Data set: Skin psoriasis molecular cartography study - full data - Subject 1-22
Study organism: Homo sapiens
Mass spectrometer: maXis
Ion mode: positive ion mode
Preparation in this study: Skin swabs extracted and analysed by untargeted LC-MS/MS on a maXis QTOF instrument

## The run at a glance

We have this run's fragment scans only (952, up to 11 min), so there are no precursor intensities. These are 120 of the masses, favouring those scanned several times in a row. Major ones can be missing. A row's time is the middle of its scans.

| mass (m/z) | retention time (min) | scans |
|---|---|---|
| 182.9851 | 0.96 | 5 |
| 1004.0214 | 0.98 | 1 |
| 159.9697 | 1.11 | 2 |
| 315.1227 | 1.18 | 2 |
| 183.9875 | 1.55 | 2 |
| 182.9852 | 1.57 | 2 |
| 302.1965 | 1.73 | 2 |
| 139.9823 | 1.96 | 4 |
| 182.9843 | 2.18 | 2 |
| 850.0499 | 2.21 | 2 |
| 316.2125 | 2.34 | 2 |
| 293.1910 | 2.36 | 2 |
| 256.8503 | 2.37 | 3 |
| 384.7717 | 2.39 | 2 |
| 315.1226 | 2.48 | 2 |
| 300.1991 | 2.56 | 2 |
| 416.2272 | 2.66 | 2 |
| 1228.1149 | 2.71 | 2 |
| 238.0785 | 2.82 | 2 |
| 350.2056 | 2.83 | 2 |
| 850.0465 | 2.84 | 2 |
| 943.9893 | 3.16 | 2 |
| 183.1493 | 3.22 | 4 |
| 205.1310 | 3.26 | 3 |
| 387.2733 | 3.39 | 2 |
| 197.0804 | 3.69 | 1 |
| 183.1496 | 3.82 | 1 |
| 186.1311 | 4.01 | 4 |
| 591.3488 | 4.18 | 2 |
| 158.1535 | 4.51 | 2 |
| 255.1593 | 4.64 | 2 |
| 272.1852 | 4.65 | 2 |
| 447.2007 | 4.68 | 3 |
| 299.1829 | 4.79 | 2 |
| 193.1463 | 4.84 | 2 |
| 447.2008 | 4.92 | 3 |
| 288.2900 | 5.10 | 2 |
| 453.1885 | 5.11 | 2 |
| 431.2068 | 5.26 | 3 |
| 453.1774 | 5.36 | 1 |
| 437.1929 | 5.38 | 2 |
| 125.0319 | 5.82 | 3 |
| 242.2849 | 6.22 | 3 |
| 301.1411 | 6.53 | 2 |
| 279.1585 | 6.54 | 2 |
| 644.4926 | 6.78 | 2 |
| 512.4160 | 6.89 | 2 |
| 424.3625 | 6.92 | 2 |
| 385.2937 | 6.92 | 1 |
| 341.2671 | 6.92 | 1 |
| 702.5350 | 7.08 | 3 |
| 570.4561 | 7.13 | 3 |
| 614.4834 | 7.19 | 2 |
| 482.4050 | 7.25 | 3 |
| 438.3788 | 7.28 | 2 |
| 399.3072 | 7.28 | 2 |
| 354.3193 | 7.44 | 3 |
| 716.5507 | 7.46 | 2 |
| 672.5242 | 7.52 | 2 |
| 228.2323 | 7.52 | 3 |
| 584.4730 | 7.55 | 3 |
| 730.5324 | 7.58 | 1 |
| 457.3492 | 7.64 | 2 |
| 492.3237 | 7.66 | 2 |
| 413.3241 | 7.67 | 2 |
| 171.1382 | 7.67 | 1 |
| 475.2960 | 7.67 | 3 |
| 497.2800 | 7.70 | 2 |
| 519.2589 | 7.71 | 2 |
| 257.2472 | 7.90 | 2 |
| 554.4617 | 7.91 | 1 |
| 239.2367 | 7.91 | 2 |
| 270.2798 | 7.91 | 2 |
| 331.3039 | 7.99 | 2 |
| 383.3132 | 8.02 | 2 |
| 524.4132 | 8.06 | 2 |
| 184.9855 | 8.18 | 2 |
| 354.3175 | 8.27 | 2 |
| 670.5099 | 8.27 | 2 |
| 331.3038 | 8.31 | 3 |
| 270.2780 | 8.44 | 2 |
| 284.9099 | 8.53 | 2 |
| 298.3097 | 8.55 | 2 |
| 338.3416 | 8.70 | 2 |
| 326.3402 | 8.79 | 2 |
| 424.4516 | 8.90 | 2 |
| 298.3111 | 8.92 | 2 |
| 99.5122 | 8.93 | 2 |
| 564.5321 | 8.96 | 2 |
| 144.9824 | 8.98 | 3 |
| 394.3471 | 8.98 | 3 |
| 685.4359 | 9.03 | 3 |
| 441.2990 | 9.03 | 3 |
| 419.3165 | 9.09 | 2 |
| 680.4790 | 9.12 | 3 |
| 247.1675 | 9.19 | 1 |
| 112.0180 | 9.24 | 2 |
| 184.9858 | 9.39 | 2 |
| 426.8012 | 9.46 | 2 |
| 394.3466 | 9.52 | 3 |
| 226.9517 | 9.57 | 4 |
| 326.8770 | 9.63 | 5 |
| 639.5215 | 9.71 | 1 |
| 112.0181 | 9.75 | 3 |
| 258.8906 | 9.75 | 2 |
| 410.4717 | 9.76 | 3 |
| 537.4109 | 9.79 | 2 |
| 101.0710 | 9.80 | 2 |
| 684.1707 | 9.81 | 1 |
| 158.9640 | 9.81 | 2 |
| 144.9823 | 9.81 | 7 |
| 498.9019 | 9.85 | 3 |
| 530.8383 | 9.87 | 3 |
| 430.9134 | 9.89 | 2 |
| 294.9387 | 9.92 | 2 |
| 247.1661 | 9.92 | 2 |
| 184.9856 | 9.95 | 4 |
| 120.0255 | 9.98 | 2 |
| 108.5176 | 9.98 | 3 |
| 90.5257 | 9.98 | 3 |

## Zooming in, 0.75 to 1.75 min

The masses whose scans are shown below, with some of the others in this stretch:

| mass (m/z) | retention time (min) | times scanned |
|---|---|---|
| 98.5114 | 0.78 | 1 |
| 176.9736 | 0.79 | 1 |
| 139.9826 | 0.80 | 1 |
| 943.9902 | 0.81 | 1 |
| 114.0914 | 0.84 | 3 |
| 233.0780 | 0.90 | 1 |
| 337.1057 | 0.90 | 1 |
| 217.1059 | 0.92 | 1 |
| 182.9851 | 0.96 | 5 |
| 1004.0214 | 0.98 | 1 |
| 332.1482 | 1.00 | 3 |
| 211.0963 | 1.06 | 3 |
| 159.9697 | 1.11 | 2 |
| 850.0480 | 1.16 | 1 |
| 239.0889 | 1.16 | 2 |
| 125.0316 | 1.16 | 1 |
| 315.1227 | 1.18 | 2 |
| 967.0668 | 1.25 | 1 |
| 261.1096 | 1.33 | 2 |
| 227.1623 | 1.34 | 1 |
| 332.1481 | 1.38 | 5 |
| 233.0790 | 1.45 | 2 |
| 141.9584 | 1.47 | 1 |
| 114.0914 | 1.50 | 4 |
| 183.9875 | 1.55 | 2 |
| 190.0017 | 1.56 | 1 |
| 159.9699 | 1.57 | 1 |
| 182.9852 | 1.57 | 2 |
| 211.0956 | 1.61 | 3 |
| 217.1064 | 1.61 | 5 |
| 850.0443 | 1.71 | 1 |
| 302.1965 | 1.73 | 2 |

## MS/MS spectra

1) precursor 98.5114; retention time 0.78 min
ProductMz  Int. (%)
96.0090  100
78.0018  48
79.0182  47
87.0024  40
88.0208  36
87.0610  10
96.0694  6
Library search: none. No formula scored well.

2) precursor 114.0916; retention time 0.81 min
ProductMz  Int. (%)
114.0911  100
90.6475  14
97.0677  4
The ion is C6H12NO+. This scan alone may not settle the call.

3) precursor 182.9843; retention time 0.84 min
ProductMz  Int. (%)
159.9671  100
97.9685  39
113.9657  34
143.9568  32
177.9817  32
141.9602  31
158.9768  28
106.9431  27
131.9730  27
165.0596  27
Likely inorganic or metal-containing ion. This scan alone may not settle the call.

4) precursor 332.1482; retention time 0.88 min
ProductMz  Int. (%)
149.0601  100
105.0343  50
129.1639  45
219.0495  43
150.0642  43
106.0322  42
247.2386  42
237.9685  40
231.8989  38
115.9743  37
The ion is C18H22NO5+. This scan alone may not settle the call.

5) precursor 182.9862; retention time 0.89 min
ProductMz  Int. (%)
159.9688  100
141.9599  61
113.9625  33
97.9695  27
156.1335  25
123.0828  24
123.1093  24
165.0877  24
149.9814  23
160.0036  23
Likely inorganic or metal-containing ion. This scan alone may not settle the call.

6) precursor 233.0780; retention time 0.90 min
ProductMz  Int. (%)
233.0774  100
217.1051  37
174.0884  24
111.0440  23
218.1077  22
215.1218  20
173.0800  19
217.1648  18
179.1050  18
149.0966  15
Best ion formula, uncertain: C11H14NaO4+. This ion alone may not settle the call.

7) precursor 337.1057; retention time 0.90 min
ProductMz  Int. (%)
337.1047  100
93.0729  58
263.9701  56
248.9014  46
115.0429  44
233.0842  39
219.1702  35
Best ion formula, uncertain: C18H18NaO5+. This ion alone may not settle the call. Some main peaks are unassigned, so the spectrum may be mixed.

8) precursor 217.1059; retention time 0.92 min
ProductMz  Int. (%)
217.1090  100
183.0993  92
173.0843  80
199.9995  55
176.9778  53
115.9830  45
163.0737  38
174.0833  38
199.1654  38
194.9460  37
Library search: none. No formula scored well. Mass differences fit 3 H2O to 163.0737.

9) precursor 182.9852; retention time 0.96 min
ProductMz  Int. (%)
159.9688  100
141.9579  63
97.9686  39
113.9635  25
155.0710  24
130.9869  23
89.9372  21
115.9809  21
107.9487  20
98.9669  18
Likely inorganic or metal-containing ion. This scan alone may not settle the call.

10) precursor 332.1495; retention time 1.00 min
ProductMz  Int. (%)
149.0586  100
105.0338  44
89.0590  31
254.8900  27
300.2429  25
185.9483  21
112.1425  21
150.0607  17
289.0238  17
The ion is C18H22NO5+.
Peaks:
- 105.0338 C7H5O+
- 149.0586 C9H9O2+

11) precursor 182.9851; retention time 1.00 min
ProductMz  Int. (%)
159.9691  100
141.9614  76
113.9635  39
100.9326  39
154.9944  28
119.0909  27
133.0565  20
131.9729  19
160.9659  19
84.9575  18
Likely inorganic or metal-containing ion. This scan alone may not settle the call.

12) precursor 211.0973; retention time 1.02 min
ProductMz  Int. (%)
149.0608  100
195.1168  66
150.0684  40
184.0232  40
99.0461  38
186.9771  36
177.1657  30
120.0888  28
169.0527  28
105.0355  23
Best ion formula, uncertain: C11H15O4+. This scan alone may not settle the call. Some main peaks are unassigned, so the spectrum may be mixed.

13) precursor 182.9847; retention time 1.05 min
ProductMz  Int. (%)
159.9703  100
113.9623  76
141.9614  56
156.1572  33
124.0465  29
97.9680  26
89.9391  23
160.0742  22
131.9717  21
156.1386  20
Likely inorganic or metal-containing ion.

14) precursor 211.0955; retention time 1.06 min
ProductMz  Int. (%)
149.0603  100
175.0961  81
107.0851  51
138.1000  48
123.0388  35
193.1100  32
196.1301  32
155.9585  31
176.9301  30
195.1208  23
Best ion formula, uncertain: C11H15O4+. This scan alone may not settle the call.

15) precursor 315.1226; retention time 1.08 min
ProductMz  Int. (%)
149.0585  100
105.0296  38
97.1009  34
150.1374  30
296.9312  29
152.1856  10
Likely Diethylene glycol dibenzoate, O=C(OCCOCCOC(=O)c1ccccc1)c1ccccc1 (C18H18O5, [M+H]+).
Structure candidates for C18H18O5 [M+H]+, most likely first:
- Diethylene glycol dibenzoate, O=C(OCCOCCOC(=O)c1ccccc1)c1ccccc1 71%
- none of these 29%
Peaks:
- 97.1009 C7H13+
- 149.0585 C9H9O2+ (piece *CCOC(=O)c1ccccc1)

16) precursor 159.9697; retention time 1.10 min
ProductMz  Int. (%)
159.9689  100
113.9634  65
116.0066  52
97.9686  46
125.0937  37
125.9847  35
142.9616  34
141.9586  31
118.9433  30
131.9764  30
Best ion formula, uncertain: C4H2NO4S+.

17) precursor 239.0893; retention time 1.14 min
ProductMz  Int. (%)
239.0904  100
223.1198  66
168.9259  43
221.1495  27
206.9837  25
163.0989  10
Best ion formula, uncertain: C10H16NaO5+. This ion alone may not settle the call. Some main peaks are unassigned, so the spectrum may be mixed.

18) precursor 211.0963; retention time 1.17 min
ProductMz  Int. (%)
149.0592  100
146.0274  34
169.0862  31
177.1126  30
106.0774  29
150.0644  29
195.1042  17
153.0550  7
Best ion formula, uncertain: C11H15O4+.
Structure candidates for C11H14O4 [M+H]+, most likely first:
- 2-(2-Hydroxyethoxy)ethyl benzoate, O=C(OCCOCCO)c1ccccc1 16%
- none of these 84%
Peaks:
- 106.0774 C8H10+•
- 149.0592 C9H9O2+
- 153.0550 C8H9O3+
- 169.0862 C9H13O3+

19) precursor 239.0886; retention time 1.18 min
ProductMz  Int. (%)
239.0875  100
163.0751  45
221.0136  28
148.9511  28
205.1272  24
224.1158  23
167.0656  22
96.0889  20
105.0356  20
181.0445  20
The ion is C10H16NaO5+. This ion alone may not settle the call. Some main peaks are unassigned, so the spectrum may be mixed.

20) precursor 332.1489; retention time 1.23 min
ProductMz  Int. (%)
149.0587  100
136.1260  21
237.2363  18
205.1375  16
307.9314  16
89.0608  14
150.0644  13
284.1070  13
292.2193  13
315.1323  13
Best ion formula, uncertain: C18H22NO5+.

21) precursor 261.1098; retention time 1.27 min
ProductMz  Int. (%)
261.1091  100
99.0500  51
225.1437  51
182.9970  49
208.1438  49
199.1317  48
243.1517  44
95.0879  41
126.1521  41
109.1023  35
Best ion formula, uncertain: C13H18NaO4+. This ion alone may not settle the call. Some main peaks are unassigned, so the spectrum may be mixed.

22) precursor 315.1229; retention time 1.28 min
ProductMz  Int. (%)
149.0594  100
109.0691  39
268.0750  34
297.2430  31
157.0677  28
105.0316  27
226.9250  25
Best ion formula, uncertain: C18H19O5+. This scan alone may not settle the call. Some main peaks are unassigned, so the spectrum may be mixed.

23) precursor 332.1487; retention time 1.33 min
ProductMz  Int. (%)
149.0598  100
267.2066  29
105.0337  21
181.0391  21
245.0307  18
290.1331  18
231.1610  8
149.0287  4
Best ion formula, uncertain: C18H22NO5+.
Peaks:
- 105.0337 C7H5O+
- 149.0598 C9H9O2+

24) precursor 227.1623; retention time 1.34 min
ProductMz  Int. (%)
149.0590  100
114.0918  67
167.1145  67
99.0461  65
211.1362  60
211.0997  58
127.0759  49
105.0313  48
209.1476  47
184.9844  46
Best ion formula, uncertain: C13H23O3+. This scan alone may not settle the call. Some main peaks are unassigned, so the spectrum may be mixed.

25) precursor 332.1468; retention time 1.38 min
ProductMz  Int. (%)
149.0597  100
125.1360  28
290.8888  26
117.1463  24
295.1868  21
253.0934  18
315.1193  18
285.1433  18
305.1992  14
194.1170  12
Best ion formula, uncertain: C18H22NO5+. This scan alone may not settle the call.

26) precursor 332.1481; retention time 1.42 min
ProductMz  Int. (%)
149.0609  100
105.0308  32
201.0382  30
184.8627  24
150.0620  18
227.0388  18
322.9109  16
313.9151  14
Best ion formula, uncertain: C18H22NO5+. This scan alone may not settle the call. Some main peaks are unassigned, so the spectrum may be mixed.

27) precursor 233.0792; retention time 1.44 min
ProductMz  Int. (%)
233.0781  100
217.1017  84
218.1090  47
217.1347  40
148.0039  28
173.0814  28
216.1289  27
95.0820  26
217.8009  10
Best ion formula, uncertain: C11H14NaO4+. This ion alone may not settle the call. Some main peaks are unassigned, so the spectrum may be mixed.

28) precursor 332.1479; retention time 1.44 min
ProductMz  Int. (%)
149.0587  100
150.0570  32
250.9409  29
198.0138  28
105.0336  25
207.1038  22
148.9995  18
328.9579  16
Best ion formula, uncertain: C18H22NO5+.
Peaks:
- 105.0336 C7H5O+
- 149.0587 C9H9O2+
- 207.1038 C15H13N+•

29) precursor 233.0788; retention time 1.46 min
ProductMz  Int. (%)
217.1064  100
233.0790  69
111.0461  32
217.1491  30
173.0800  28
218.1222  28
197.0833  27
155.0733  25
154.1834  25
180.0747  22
Best ion formula, uncertain: C11H14NaO4+. This ion alone may not settle the call. Some main peaks are unassigned, so the spectrum may be mixed.

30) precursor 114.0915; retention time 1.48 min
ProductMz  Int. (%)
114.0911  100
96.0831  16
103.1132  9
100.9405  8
Best ion formula, uncertain: C6H12NO+.

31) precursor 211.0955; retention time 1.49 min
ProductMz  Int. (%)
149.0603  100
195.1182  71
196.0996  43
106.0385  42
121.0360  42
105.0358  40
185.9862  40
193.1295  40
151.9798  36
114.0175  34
Best ion formula, uncertain: C11H15O4+. This scan alone may not settle the call. Some main peaks are unassigned, so the spectrum may be mixed.

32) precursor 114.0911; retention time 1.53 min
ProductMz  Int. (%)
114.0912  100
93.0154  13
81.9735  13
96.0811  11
Likely formula C6H11NO ([M+H]+, ion C6H12NO+).

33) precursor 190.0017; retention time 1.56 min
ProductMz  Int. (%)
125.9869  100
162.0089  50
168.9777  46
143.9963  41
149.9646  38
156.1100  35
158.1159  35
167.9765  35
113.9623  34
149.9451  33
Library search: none. No formula scored well. Mass differences fit CH2O2 to 143.9963, CH2O2 + H2O to 125.9869.

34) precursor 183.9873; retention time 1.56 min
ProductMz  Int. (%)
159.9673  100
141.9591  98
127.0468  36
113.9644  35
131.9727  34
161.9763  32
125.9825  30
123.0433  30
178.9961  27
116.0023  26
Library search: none. No formula scored well.

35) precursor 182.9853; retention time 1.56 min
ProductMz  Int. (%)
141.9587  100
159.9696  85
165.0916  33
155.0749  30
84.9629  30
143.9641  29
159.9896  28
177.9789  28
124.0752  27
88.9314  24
Likely inorganic or metal-containing ion. This scan alone may not settle the call.

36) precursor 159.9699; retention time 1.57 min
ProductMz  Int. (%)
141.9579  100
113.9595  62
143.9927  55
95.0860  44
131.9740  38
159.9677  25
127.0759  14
Likely inorganic or metal-containing ion.

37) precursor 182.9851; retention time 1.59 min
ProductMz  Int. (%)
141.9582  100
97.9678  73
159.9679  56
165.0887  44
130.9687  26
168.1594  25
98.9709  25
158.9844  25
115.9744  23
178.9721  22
Likely inorganic or metal-containing ion. This scan alone may not settle the call.

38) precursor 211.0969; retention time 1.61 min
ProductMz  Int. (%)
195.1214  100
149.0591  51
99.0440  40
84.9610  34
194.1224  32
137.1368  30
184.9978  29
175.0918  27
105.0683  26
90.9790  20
Best ion formula, uncertain: C11H15O4+. Some main peaks are unassigned, so the spectrum may be mixed.

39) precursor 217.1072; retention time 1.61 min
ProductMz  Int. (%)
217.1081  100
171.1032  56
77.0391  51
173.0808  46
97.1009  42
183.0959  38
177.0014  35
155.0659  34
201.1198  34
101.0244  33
Best ion formula, uncertain: C10H17O5+. This ion alone may not settle the call.

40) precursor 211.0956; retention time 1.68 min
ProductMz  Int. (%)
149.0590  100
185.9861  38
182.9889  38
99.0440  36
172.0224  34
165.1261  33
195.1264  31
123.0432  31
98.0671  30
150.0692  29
Best ion formula, uncertain: C11H15O4+. This scan alone may not settle the call. Some main peaks are unassigned, so the spectrum may be mixed.

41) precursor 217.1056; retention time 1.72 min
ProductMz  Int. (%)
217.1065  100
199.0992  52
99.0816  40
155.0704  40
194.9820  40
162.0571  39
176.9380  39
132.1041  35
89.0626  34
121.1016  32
Best ion formula, uncertain: C10H17O5+. The call may need more than this one scan. Some main peaks are unassigned, so the spectrum may be mixed.

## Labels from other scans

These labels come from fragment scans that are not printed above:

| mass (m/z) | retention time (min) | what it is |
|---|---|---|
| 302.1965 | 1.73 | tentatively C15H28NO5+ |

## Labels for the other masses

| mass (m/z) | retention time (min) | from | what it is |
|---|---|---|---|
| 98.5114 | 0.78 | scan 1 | unlabelled |
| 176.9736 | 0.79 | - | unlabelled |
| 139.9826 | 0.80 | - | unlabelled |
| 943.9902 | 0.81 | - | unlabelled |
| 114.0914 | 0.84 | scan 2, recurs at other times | probably C6H12NO+ (perhaps background, or a peak's tail) |
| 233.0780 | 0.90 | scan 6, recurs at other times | tentatively C11H14NaO4+ (perhaps background, or a peak's tail) |
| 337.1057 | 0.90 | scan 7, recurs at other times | tentatively C18H18NaO5+ (the spectrum may be mixed) (perhaps background, or a peak's tail) |
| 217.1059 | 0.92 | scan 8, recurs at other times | unlabelled (perhaps background, or a peak's tail) |
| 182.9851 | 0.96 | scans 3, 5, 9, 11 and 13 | probably an inorganic or metal-containing ion |
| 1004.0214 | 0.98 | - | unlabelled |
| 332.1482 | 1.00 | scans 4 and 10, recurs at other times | probably C18H22NO5+ (perhaps background, or a peak's tail) |
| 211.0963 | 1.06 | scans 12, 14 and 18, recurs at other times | tentatively C11H15O4+ (the spectrum may be mixed) (perhaps background, or a peak's tail) |
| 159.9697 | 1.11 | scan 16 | tentatively C4H2NO4S+ |
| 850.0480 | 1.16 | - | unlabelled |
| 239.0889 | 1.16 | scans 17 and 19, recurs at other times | tentatively C10H16NaO5+ (the spectrum may be mixed) (perhaps background, or a peak's tail) |
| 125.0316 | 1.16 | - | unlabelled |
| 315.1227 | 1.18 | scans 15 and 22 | likely Diethylene glycol dibenzoate, C18H18O5 [M+H]+, usually a lab contaminant |
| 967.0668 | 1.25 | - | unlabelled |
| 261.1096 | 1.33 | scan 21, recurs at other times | tentatively C13H18NaO4+ (the spectrum may be mixed) (perhaps background, or a peak's tail) |
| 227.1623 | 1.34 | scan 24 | tentatively C13H23O3+ (the spectrum may be mixed) |
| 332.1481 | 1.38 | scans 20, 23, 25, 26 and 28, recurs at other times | tentatively C18H22NO5+ (perhaps background, or a peak's tail) |
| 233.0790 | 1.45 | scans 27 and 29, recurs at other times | tentatively C11H14NaO4+ (the spectrum may be mixed) (perhaps background, or a peak's tail) |
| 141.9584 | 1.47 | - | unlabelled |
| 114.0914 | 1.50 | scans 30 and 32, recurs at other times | probably C6H11NO [M+H]+ (perhaps background, or a peak's tail) |
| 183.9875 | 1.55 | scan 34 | unlabelled |
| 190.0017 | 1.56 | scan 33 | unlabelled |
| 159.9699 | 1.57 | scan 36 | probably an inorganic or metal-containing ion |
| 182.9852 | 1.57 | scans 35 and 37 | probably an inorganic or metal-containing ion |
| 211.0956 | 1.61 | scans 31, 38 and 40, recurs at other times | tentatively C11H15O4+ (the spectrum may be mixed) (perhaps background, or a peak's tail) |
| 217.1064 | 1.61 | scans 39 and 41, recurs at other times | tentatively C10H17O5+ (perhaps background, or a peak's tail) |
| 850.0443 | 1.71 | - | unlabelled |